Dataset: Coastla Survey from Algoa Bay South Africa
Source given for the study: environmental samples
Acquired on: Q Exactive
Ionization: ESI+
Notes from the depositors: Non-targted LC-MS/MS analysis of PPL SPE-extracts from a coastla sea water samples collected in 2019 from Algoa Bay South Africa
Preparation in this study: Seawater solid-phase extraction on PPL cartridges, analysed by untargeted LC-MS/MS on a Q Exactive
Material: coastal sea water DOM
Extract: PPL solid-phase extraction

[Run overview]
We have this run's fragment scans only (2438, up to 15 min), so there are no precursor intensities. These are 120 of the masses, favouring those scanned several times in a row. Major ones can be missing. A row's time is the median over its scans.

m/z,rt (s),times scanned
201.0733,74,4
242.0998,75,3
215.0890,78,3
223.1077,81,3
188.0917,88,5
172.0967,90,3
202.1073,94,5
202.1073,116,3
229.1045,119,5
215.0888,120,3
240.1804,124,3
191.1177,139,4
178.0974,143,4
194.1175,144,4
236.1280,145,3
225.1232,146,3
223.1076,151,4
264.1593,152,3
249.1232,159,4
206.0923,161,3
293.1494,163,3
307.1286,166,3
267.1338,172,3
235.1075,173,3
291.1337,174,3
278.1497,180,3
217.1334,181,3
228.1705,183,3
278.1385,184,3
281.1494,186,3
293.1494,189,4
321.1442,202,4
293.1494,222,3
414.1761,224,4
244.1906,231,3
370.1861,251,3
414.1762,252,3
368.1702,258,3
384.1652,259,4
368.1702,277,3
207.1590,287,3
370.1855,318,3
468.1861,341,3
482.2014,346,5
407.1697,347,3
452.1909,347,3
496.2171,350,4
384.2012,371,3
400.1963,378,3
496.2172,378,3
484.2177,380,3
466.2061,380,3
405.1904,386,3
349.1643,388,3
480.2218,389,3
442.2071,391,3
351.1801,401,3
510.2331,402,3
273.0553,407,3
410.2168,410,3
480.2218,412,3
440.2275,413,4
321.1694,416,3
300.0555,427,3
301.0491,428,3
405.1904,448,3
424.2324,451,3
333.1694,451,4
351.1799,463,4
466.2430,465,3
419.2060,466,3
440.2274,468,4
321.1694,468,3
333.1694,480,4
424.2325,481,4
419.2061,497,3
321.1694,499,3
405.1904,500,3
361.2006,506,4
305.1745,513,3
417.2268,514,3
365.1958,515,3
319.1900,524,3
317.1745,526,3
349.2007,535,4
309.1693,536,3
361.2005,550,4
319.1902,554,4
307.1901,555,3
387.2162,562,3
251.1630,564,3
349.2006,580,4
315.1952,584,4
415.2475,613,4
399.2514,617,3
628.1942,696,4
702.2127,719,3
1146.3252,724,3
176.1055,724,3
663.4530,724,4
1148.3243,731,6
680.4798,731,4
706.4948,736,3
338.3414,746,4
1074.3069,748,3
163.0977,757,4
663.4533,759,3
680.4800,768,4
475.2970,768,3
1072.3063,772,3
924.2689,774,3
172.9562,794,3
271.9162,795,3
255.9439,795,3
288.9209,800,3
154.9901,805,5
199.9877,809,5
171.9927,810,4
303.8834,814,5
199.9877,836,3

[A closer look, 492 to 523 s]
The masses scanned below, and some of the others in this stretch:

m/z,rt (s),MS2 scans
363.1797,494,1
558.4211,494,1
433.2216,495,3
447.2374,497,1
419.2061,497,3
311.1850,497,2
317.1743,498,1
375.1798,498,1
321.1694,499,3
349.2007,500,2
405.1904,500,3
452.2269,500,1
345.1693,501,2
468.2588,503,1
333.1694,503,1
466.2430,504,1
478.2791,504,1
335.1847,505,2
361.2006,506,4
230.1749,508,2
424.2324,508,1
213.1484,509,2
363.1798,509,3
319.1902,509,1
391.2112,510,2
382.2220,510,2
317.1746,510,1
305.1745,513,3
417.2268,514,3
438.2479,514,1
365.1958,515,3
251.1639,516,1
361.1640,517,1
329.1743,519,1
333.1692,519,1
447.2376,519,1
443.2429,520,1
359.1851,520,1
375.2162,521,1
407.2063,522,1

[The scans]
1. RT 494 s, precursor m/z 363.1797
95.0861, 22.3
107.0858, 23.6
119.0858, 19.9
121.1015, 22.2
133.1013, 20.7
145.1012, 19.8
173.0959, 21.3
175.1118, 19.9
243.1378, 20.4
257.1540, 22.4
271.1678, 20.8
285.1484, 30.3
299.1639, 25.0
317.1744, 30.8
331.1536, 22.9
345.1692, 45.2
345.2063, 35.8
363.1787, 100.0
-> Likely formula C20H26O6 ([M+H]+, ion C20H27O6+). (p = 0.71).
Peak formulas, by exact mass: m/z 95.0861 C7H11+; m/z 107.0858 C8H11+; m/z 119.0858 C9H11+; m/z 175.1118 C12H15O+; m/z 243.1378 C16H19O2+; m/z 257.1540 C17H21O2+; m/z 285.1484 C18H21O3+ (loss of C2H6O3); m/z 299.1639 C19H23O3+ (loss of CH2O2 + H2O); m/z 317.1744 C19H25O4+ (loss of CH2O2); m/z 331.1536 C19H23O5+ (loss of CH4O); m/z 345.1692 C20H25O5+ (loss of H2O); m/z 363.1787 precursor

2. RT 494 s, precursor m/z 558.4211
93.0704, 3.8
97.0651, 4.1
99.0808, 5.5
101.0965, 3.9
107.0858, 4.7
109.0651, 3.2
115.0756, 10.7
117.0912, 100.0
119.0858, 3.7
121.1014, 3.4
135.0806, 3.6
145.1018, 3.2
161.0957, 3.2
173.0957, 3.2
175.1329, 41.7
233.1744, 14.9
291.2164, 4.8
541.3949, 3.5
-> Tentatively PPG (9), CC(O)COC(C)COC(C)COC(C)COC(C)COC(C)COC(C)COC(C)COC(C)CO (C27H56O10, [M+NH4]+). (p = 0.64). Likely class: Organooxygen compounds.
Peak formulas, by exact mass: m/z 97.0651 C6H9O+; m/z 99.0808 C6H11O+; m/z 107.0858 C8H11+; m/z 115.0756 C6H11O2+; m/z 117.0912 C6H13O2+; m/z 175.1329 C9H19O3+; m/z 233.1744 C12H25O4+; m/z 291.2164 C15H31O5+
Chance of each structure for C27H56O10 [M+NH4]+: PPG (9), CC(O)COC(C)COC(C)COC(C)COC(C)COC(C)COC(C)COC(C)COC(C)CO, p=64%; not listed, p=36%

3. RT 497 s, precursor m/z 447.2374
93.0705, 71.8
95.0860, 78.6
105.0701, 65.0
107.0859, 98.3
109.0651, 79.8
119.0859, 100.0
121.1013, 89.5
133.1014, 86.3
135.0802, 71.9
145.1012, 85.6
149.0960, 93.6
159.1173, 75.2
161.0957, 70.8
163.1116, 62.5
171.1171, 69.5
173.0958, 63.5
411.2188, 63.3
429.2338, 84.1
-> Likely formula C25H34O7 ([M+H]+, ion C25H35O7+). (p = 0.85).
Peak formulas, by exact mass: m/z 93.0705 C7H9+; m/z 95.0860 C7H11+; m/z 105.0701 C8H9+; m/z 107.0859 C8H11+; m/z 109.0651 C7H9O+; m/z 119.0859 C9H11+; m/z 163.1116 C11H15O+; m/z 171.1171 C13H15+

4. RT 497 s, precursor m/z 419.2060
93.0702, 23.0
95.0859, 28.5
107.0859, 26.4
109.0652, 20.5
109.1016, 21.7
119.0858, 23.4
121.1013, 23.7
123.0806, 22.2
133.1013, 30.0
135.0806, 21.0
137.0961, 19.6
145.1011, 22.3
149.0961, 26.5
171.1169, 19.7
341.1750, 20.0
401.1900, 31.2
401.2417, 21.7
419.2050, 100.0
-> Composition C23H31O7+; not identified further. (p = 1.00).
Peak formulas, by exact mass: m/z 93.0702 C7H9+; m/z 95.0859 C7H11+; m/z 107.0859 C8H11+; m/z 109.0652 C7H9O+; m/z 109.1016 C8H13+; m/z 119.0858 C9H11+; m/z 137.0961 C9H13O+; m/z 171.1169 C13H15+; m/z 341.1750 C21H25O4+ (loss of C2H6O3); m/z 419.2050 precursor

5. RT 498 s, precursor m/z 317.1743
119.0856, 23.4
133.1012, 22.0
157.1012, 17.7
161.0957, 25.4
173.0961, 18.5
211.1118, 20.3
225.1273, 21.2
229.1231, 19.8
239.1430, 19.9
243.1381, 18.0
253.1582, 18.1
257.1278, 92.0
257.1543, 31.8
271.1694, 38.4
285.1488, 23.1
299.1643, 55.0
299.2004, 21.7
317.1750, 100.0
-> Composition C19H25O4+; not identified further. (p = 1.00).
Peak formulas, by exact mass: m/z 119.0856 C9H11+; m/z 157.1012 C12H13+; m/z 211.1118 C15H15O+; m/z 225.1273 C16H17O+ (loss of C3H8O3); m/z 229.1231 C15H17O2+ (loss of C4H8O2); m/z 239.1430 C17H19O+ (loss of C2H6O3); m/z 243.1381 C16H19O2+ (loss of C3H6O2); m/z 253.1582 C18H21O+ (loss of CH2O2 + H2O); m/z 257.1543 C17H21O2+ (loss of C2H4O2); m/z 271.1694 C18H23O2+ (loss of CH2O2); m/z 285.1488 C18H21O3+ (loss of CH4O); m/z 299.1643 C19H23O3+ (loss of H2O); m/z 317.1750 precursor

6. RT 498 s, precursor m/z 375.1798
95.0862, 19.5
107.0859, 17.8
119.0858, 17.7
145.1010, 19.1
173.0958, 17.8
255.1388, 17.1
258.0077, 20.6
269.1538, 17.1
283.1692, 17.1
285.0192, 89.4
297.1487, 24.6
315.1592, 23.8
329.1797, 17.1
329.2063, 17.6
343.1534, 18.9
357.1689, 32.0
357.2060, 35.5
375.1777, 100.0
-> Precursor loses H2O to 357.1689, CH4O to 343.1534, C2H4O2 to 315.1592. Low-mass fragments fit 119.0858 C9H11+, 107.0859 C8H11+. No formula scored well. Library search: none.

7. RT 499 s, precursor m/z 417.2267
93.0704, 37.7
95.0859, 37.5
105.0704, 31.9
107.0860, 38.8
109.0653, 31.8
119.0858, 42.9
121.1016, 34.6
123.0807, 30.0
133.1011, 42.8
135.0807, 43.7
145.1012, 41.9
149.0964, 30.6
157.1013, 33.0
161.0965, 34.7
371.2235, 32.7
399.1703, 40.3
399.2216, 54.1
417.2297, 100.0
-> Likely formula C24H32O6 ([M+H]+, ion C24H33O6+). (p = 0.74).
Peak formulas, by exact mass: m/z 93.0704 C7H9+; m/z 95.0859 C7H11+; m/z 105.0704 C8H9+; m/z 107.0860 C8H11+; m/z 109.0653 C7H9O+; m/z 119.0858 C9H11+; m/z 157.1013 C12H13+; m/z 417.2297 precursor

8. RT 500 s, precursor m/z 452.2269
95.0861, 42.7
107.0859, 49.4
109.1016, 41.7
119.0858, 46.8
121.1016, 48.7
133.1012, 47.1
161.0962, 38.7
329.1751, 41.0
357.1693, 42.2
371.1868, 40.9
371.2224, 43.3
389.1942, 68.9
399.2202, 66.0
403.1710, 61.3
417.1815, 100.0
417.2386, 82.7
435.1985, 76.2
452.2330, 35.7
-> Likely formula C23H30O8 ([M+NH4]+, ion C23H34NO8+). (p = 0.94).
Peak formulas, by exact mass: m/z 95.0861 C7H11+; m/z 107.0859 C8H11+; m/z 109.1016 C8H13+; m/z 119.0858 C9H11+; m/z 329.1751 C20H25O4+; m/z 357.1693 C21H25O5+; m/z 452.2330 precursor

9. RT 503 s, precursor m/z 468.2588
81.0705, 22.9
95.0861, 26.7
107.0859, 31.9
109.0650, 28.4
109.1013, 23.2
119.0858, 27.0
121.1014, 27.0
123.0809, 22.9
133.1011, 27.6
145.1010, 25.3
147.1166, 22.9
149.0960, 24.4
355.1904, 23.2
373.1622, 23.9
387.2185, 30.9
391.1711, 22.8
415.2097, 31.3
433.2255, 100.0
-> Likely formula C24H34O8 ([M+NH4]+, ion C24H38NO8+). (p = 0.90).
Peak formulas, by exact mass: m/z 81.0705 C6H9+; m/z 95.0861 C7H11+; m/z 107.0859 C8H11+; m/z 109.0650 C7H9O+; m/z 109.1013 C8H13+; m/z 119.0858 C9H11+; m/z 147.1166 C11H15+; m/z 355.1904 C22H27O4+

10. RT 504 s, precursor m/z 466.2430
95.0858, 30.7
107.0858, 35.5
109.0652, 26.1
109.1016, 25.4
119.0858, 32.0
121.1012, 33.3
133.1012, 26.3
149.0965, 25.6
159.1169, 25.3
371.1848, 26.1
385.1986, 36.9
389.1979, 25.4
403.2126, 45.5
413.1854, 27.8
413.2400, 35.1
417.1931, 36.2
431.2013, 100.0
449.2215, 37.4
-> Composition C24H36NO8+; not identified further. (p = 0.99).
Peak formulas, by exact mass: m/z 95.0858 C7H11+; m/z 107.0858 C8H11+; m/z 109.0652 C7H9O+; m/z 109.1016 C8H13+; m/z 119.0858 C9H11+; m/z 371.1848 C22H27O5+; m/z 403.2126 C23H31O6+ (loss of CH5NO2); m/z 413.2400 C21H35NO7+•

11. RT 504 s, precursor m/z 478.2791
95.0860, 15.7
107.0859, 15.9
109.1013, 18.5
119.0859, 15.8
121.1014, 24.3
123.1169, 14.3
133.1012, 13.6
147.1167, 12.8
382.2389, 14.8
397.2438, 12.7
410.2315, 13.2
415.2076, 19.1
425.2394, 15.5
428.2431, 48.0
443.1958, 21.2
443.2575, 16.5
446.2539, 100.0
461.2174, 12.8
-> Best ion formula, uncertain: C26H40NO7+. (p = 0.72).
Peak formulas, by exact mass: m/z 95.0860 C7H11+; m/z 107.0859 C8H11+; m/z 109.1013 C8H13+; m/z 119.0859 C9H11+; m/z 123.1169 C9H15+; m/z 147.1167 C11H15+; m/z 382.2389 C24H32NO3+; m/z 428.2431 C25H34NO5+; m/z 446.2539 C25H36NO6+ (loss of CH4O)

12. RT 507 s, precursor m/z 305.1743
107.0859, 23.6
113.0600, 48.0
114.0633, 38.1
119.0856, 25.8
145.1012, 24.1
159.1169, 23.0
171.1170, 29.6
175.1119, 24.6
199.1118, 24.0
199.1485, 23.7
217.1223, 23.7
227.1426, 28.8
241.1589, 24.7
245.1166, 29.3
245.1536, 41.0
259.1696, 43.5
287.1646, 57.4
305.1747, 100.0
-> Composition C18H25O4+; not identified further. (p = 1.00).
Peak formulas, by exact mass: m/z 107.0859 C8H11+; m/z 113.0600 C6H9O2+; m/z 119.0856 C9H11+; m/z 171.1170 C13H15+; m/z 175.1119 C12H15O+; m/z 199.1118 C14H15O+; m/z 199.1485 C15H19+; m/z 217.1223 C14H17O2+ (loss of C4H8O2); m/z 227.1426 C16H19O+ (loss of C2H6O3); m/z 241.1589 C17H21O+ (loss of CH2O2 + H2O); m/z 245.1166 C15H17O3+ (loss of C3H8O); m/z 245.1536 C16H21O2+ (loss of C2H4O2); m/z 259.1696 C17H23O2+ (loss of CH2O2); m/z 287.1646 C18H23O3+ (loss of H2O); m/z 305.1747 precursor

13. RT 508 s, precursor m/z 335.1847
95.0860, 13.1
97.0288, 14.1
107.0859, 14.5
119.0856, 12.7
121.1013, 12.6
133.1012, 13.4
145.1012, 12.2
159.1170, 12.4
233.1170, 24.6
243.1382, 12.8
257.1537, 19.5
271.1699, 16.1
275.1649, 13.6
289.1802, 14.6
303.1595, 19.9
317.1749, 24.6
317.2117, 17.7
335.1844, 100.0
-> Composition C19H27O5+; not identified further. (p = 1.00).
Peak formulas, by exact mass: m/z 95.0860 C7H11+; m/z 97.0288 C5H5O2+; m/z 107.0859 C8H11+; m/z 119.0856 C9H11+; m/z 233.1170 C14H17O3+; m/z 243.1382 C16H19O2+ (loss of C3H8O3); m/z 257.1537 C17H21O2+ (loss of C2H6O3); m/z 271.1699 C18H23O2+ (loss of CH2O2 + H2O); m/z 275.1649 C17H23O3+ (loss of C2H4O2); m/z 289.1802 C18H25O3+ (loss of CH2O2); m/z 303.1595 C18H23O4+ (loss of CH4O); m/z 317.1749 C19H25O4+ (loss of H2O); m/z 335.1844 precursor

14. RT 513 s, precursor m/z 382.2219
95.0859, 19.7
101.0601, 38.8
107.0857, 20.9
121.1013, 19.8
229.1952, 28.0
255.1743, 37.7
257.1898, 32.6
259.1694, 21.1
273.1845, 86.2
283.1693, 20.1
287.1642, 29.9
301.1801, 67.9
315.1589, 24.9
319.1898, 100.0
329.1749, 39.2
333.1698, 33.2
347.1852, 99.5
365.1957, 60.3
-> Likely formula C20H28O6 ([M+NH4]+, ion C20H32NO6+). (p = 0.98).
Peak formulas, by exact mass: m/z 95.0859 C7H11+; m/z 101.0601 C5H9O2+; m/z 107.0857 C8H11+; m/z 229.1952 C17H25+; m/z 255.1743 C18H23O+; m/z 257.1898 C18H25O+; m/z 259.1694 C17H23O2+; m/z 273.1845 C18H25O2+; m/z 283.1693 C19H23O2+; m/z 287.1642 C18H23O3+; m/z 301.1801 C19H25O3+; m/z 315.1589 C19H23O4+; m/z 319.1898 C19H27O4+ (loss of CH5NO2); m/z 329.1749 C20H25O4+ (loss of 2 H2O + NH3); m/z 333.1698 C19H25O5+; m/z 347.1852 C20H27O5+ (loss of H2O + NH3); m/z 365.1957 C20H29O6+ (loss of NH3)

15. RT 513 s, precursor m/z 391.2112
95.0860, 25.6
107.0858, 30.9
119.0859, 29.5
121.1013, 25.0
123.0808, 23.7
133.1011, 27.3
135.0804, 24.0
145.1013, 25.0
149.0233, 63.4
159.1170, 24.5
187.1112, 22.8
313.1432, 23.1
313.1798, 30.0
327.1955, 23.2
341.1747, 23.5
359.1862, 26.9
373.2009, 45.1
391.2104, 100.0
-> Composition C22H31O6+; not identified further. (p = 1.00).
Peak formulas, by exact mass: m/z 95.0860 C7H11+; m/z 107.0858 C8H11+; m/z 119.0859 C9H11+; m/z 149.0233 C8H5O3+; m/z 187.1112 C13H15O+; m/z 313.1432 C19H21O4+; m/z 313.1798 C20H25O3+ (loss of C2H6O3); m/z 327.1955 C21H27O3+ (loss of CH2O2 + H2O); m/z 341.1747 C21H25O4+; m/z 359.1862 C21H27O5+ (loss of CH4O); m/z 373.2009 C22H29O5+ (loss of H2O); m/z 391.2104 precursor

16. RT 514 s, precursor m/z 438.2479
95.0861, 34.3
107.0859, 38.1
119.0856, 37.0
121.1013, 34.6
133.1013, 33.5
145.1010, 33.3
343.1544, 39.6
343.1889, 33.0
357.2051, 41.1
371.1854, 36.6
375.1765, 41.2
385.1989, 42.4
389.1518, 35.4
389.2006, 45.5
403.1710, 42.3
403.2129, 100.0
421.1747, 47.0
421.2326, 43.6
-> Likely formula C23H32O7 ([M+NH4]+, ion C23H36NO7+). (p = 0.97).
Peak formulas, by exact mass: m/z 95.0861 C7H11+; m/z 107.0859 C8H11+; m/z 119.0856 C9H11+; m/z 343.1544 C20H23O5+; m/z 371.1854 C22H27O5+; m/z 403.2129 C23H31O6+ (loss of H2O + NH3)

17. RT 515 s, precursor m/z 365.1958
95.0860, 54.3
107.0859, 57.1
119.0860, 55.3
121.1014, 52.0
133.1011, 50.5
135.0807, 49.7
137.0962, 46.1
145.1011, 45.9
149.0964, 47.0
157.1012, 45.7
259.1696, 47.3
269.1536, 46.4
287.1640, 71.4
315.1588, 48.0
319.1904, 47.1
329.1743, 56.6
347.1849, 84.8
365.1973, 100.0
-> Elutes with scan 14, and together they fit one molecule, C20H28O6, as [M+NH4]+ there and [M+H]+ here. The ion is then C20H29O6+.
Peak formulas, by exact mass: m/z 95.0860 C7H11+; m/z 107.0859 C8H11+; m/z 119.0860 C9H11+; m/z 137.0962 C9H13O+; m/z 157.1012 C12H13+; m/z 259.1696 C17H23O2+; m/z 269.1536 C18H21O2+; m/z 287.1640 C18H23O3+ (loss of C2H6O3); m/z 315.1588 C19H23O4+; m/z 319.1904 C19H27O4+ (loss of CH2O2); m/z 329.1743 C20H25O4+ (loss of 2 H2O); m/z 347.1849 C20H27O5+ (loss of H2O); m/z 365.1973 precursor

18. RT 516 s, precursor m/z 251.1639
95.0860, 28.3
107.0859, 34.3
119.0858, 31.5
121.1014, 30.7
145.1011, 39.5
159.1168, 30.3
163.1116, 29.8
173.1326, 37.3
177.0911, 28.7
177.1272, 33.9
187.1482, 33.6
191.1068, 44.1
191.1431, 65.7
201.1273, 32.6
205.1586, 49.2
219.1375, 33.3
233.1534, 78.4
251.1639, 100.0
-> Likely formula C15H22O3 ([M+H]+, ion C15H23O3+). (p = 0.88).
Peak formulas, by exact mass: m/z 95.0860 C7H11+; m/z 107.0859 C8H11+; m/z 119.0858 C9H11+; m/z 163.1116 C11H15O+ (loss of C4H8O2); m/z 173.1326 C13H17+ (loss of C2H6O3); m/z 177.0911 C11H13O2+ (loss of C4H10O); m/z 177.1272 C12H17O+ (loss of C3H6O2); m/z 187.1482 C14H19+ (loss of CH2O2 + H2O); m/z 191.1068 C12H15O2+ (loss of C3H8O); m/z 191.1431 C13H19O+ (loss of C2H4O2); m/z 201.1273 C14H17O+; m/z 205.1586 C14H21O+ (loss of CH2O2); m/z 219.1375 C14H19O2+ (loss of CH4O); m/z 233.1534 C15H21O2+ (loss of H2O); m/z 251.1639 precursor

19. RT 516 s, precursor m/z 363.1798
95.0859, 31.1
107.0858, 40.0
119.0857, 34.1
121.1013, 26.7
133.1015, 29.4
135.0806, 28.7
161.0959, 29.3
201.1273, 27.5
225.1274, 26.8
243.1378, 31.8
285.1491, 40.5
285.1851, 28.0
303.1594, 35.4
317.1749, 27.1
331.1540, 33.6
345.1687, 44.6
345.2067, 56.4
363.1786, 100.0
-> Likely formula C20H26O6 ([M+H]+, ion C20H27O6+). (p = 0.83).
Peak formulas, by exact mass: m/z 95.0859 C7H11+; m/z 107.0858 C8H11+; m/z 119.0857 C9H11+; m/z 201.1273 C14H17O+; m/z 225.1274 C16H17O+; m/z 243.1378 C16H19O2+; m/z 285.1491 C18H21O3+ (loss of C2H6O3); m/z 285.1851 C19H25O2+ (loss of CH2O4); m/z 303.1594 C18H23O4+ (loss of C2H4O2); m/z 317.1749 C19H25O4+ (loss of CH2O2); m/z 331.1540 C19H23O5+ (loss of CH4O); m/z 363.1786 precursor

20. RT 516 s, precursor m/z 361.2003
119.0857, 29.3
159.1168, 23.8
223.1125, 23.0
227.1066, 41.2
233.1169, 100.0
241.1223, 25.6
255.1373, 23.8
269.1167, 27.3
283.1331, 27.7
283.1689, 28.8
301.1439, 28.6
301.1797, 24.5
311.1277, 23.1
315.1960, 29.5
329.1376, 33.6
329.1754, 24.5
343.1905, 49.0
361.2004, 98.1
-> Composition C21H29O5+; not identified further. (p = 1.00).
Peak formulas, by exact mass: m/z 119.0857 C9H11+; m/z 227.1066 C15H15O2+; m/z 233.1169 C14H17O3+; m/z 241.1223 C16H17O2+; m/z 255.1373 C17H19O2+; m/z 283.1331 C18H19O3+; m/z 283.1689 C19H23O2+ (loss of C2H6O3); m/z 301.1439 C18H21O4+ (loss of C3H8O); m/z 301.1797 C19H25O3+ (loss of C2H4O2); m/z 315.1960 C20H27O3+ (loss of CH2O2); m/z 329.1754 C20H25O4+ (loss of CH4O); m/z 343.1905 C21H27O4+ (loss of H2O); m/z 361.2004 precursor

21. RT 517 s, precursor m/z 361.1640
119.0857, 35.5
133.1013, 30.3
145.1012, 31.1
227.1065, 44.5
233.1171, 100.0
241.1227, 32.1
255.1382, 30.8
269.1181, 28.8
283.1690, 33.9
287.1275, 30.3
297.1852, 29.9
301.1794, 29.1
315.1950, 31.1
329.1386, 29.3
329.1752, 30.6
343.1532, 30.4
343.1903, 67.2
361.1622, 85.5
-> Precursor loses H2O to 343.1532, CH4O to 329.1386. Low-mass fragments fit 119.0857 C9H11+. No formula scored well. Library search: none.

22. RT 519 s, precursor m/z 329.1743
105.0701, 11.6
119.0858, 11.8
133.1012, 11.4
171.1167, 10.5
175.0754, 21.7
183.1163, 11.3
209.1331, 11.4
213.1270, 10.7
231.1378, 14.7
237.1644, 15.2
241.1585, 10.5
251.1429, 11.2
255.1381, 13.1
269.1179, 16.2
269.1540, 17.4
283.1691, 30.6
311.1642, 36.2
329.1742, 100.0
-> Composition C20H25O4+; not identified further. (p = 0.99).
Peak formulas, by exact mass: m/z 105.0701 C8H9+; m/z 119.0858 C9H11+; m/z 171.1167 C13H15+; m/z 175.0754 C11H11O2+; m/z 183.1163 C14H15+; m/z 209.1331 C16H17+; m/z 213.1270 C15H17O+; m/z 231.1378 C15H19O2+ (loss of C5H6O2); m/z 237.1644 C18H21+ (loss of C2H4O4); m/z 241.1585 C17H21O+ (loss of C3H4O3); m/z 251.1429 C18H19O+ (loss of C2H6O3); m/z 255.1381 C17H19O2+ (loss of C3H6O2); m/z 269.1179 C17H17O3+ (loss of C3H8O); m/z 269.1540 C18H21O2+ (loss of C2H4O2); m/z 283.1691 C19H23O2+ (loss of CH2O2); m/z 311.1642 C20H23O3+ (loss of H2O); m/z 329.1742 precursor

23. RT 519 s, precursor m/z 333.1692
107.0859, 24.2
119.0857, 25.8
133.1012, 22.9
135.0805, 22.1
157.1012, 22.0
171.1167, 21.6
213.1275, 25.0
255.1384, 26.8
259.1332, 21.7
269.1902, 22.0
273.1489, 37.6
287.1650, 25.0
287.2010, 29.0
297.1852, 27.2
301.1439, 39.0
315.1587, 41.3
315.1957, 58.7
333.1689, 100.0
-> Composition C19H25O5+; not identified further. (p = 1.00).
Peak formulas, by exact mass: m/z 107.0859 C8H11+; m/z 119.0857 C9H11+; m/z 157.1012 C12H13+; m/z 171.1167 C13H15+; m/z 213.1275 C15H17O+; m/z 255.1384 C17H19O2+ (loss of C2H6O3); m/z 259.1332 C16H19O3+ (loss of C3H6O2); m/z 273.1489 C17H21O3+ (loss of C2H4O2); m/z 287.1650 C18H23O3+ (loss of CH2O2); m/z 301.1439 C18H21O4+ (loss of CH4O); m/z 315.1587 C19H23O4+ (loss of H2O); m/z 333.1689 precursor

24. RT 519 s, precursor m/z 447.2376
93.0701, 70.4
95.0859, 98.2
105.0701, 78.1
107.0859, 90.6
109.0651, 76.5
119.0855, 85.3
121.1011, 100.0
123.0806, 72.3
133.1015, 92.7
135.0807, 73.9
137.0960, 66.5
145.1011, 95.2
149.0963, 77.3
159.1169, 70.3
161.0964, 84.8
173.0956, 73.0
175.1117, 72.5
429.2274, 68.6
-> Likely formula C25H34O7 ([M+H]+, ion C25H35O7+). (p = 0.85).
Peak formulas, by exact mass: m/z 93.0701 C7H9+; m/z 95.0859 C7H11+; m/z 105.0701 C8H9+; m/z 107.0859 C8H11+; m/z 109.0651 C7H9O+; m/z 119.0855 C9H11+; m/z 137.0960 C9H13O+; m/z 175.1117 C12H15O+; m/z 429.2274 C25H33O6+ (loss of H2O)

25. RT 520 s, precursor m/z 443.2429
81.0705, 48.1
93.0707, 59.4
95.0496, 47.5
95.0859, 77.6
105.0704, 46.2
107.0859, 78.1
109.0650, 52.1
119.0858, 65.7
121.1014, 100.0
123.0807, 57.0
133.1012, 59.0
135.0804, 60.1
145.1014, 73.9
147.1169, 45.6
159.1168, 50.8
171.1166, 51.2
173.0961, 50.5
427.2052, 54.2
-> Best ion formula, uncertain: C26H35O6+. This scan alone may not settle the call. (p = 0.90).
Peak formulas, by exact mass: m/z 81.0705 C6H9+; m/z 93.0707 C7H9+; m/z 95.0496 C6H7O+; m/z 95.0859 C7H11+; m/z 105.0704 C8H9+; m/z 107.0859 C8H11+; m/z 109.0650 C7H9O+; m/z 119.0858 C9H11+; m/z 147.1169 C11H15+; m/z 171.1166 C13H15+

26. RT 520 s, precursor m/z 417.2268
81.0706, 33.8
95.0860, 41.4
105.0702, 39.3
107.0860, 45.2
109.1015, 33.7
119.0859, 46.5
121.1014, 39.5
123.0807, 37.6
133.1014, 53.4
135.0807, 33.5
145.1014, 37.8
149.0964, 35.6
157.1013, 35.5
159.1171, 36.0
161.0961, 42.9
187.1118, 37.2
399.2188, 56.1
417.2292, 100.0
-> Likely formula C24H32O6 ([M+H]+, ion C24H33O6+). (p = 0.84).
Peak formulas, by exact mass: m/z 81.0706 C6H9+; m/z 95.0860 C7H11+; m/z 105.0702 C8H9+; m/z 107.0860 C8H11+; m/z 109.1015 C8H13+; m/z 119.0859 C9H11+; m/z 157.1013 C12H13+; m/z 187.1118 C13H15O+; m/z 417.2292 precursor

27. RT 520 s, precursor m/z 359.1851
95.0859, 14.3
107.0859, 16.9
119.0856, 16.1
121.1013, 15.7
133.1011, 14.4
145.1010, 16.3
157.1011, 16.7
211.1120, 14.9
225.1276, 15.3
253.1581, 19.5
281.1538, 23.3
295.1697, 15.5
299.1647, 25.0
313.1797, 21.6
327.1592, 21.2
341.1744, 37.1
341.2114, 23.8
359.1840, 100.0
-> Composition C21H27O5+; not identified further. (p = 1.00).
Peak formulas, by exact mass: m/z 95.0859 C7H11+; m/z 107.0859 C8H11+; m/z 119.0856 C9H11+; m/z 157.1011 C12H13+; m/z 211.1120 C15H15O+; m/z 225.1276 C16H17O+; m/z 253.1581 C18H21O+; m/z 281.1538 C19H21O2+ (loss of C2H6O3); m/z 295.1697 C20H23O2+ (loss of CH2O2 + H2O); m/z 299.1647 C19H23O3+ (loss of C2H4O2); m/z 313.1797 C20H25O3+ (loss of CH2O2); m/z 327.1592 C20H23O4+ (loss of CH4O); m/z 341.1744 C21H25O4+ (loss of H2O); m/z 359.1840 precursor

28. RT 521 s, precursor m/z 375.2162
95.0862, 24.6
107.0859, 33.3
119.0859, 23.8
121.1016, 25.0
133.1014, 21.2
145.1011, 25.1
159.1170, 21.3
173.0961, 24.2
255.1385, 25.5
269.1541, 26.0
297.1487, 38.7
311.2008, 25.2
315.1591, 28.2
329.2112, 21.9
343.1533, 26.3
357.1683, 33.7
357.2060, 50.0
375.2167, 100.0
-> Composition C22H31O5+; not identified further. (p = 1.00).
Peak formulas, by exact mass: m/z 95.0862 C7H11+; m/z 107.0859 C8H11+; m/z 119.0859 C9H11+; m/z 255.1385 C17H19O2+; m/z 269.1541 C18H21O2+; m/z 297.1487 C19H21O3+; m/z 311.2008 C21H27O2+ (loss of CH2O2 + H2O); m/z 315.1591 C19H23O4+ (loss of C3H8O); m/z 329.2112 C21H29O3+ (loss of CH2O2); m/z 357.2060 C22H29O4+ (loss of H2O); m/z 375.2167 precursor

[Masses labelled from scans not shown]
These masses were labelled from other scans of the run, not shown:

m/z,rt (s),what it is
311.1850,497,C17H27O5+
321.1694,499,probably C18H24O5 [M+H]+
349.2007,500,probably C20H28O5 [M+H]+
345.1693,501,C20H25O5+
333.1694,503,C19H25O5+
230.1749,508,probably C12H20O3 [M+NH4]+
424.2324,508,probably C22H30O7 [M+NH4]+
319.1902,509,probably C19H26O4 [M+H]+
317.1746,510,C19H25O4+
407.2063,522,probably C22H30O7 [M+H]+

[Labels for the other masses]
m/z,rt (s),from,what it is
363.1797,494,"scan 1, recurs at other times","probably C20H26O6 [M+H]+ (perhaps background, or a peak's tail)"
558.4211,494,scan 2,"tentatively PPG (9), C27H56O10 [M+NH4]+, usually a lab contaminant"
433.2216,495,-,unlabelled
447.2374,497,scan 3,probably C25H34O7 [M+H]+
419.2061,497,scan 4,C23H31O7+
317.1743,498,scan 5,C19H25O4+
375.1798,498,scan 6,unlabelled
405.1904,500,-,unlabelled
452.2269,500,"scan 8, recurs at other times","probably C23H30O8 [M+NH4]+ (perhaps background, or a peak's tail)"
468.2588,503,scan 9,probably C24H34O8 [M+NH4]+
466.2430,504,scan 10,C24H36NO8+
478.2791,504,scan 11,tentatively C26H40NO7+
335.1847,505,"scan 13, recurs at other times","C19H27O5+ (perhaps background, or a peak's tail)"
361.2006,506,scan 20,C21H29O5+
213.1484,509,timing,probably [M+H]+ of the molecule that gives 230.1749 (C12H20O3)
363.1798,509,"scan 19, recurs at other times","probably C20H26O6 [M+H]+ (perhaps background, or a peak's tail)"
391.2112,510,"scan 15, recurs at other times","C22H31O6+ (perhaps background, or a peak's tail)"
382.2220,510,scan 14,probably C20H28O6 [M+NH4]+
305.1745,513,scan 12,C18H25O4+
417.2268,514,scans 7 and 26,probably C24H32O6 [M+H]+
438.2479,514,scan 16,probably C23H32O7 [M+NH4]+
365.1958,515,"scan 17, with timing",probably [M+H]+ of the molecule that gives 382.2220 (C20H28O6)
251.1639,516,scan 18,probably C15H22O3 [M+H]+
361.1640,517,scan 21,unlabelled
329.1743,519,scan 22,C20H25O4+
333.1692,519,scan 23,C19H25O5+
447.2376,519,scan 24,probably C25H34O7 [M+H]+
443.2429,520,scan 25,tentatively C26H35O6+
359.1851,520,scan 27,C21H27O5+
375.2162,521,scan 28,C22H31O5+

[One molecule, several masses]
- At 508 s, 2 masses probably come from one molecule, C12H20O3: 230.1749 [M+NH4]+ and 213.1484 [M+H]+.
- At 510 s, 2 masses probably come from one molecule, C20H28O6: 382.2220 [M+NH4]+ and 365.1958 [M+H]+.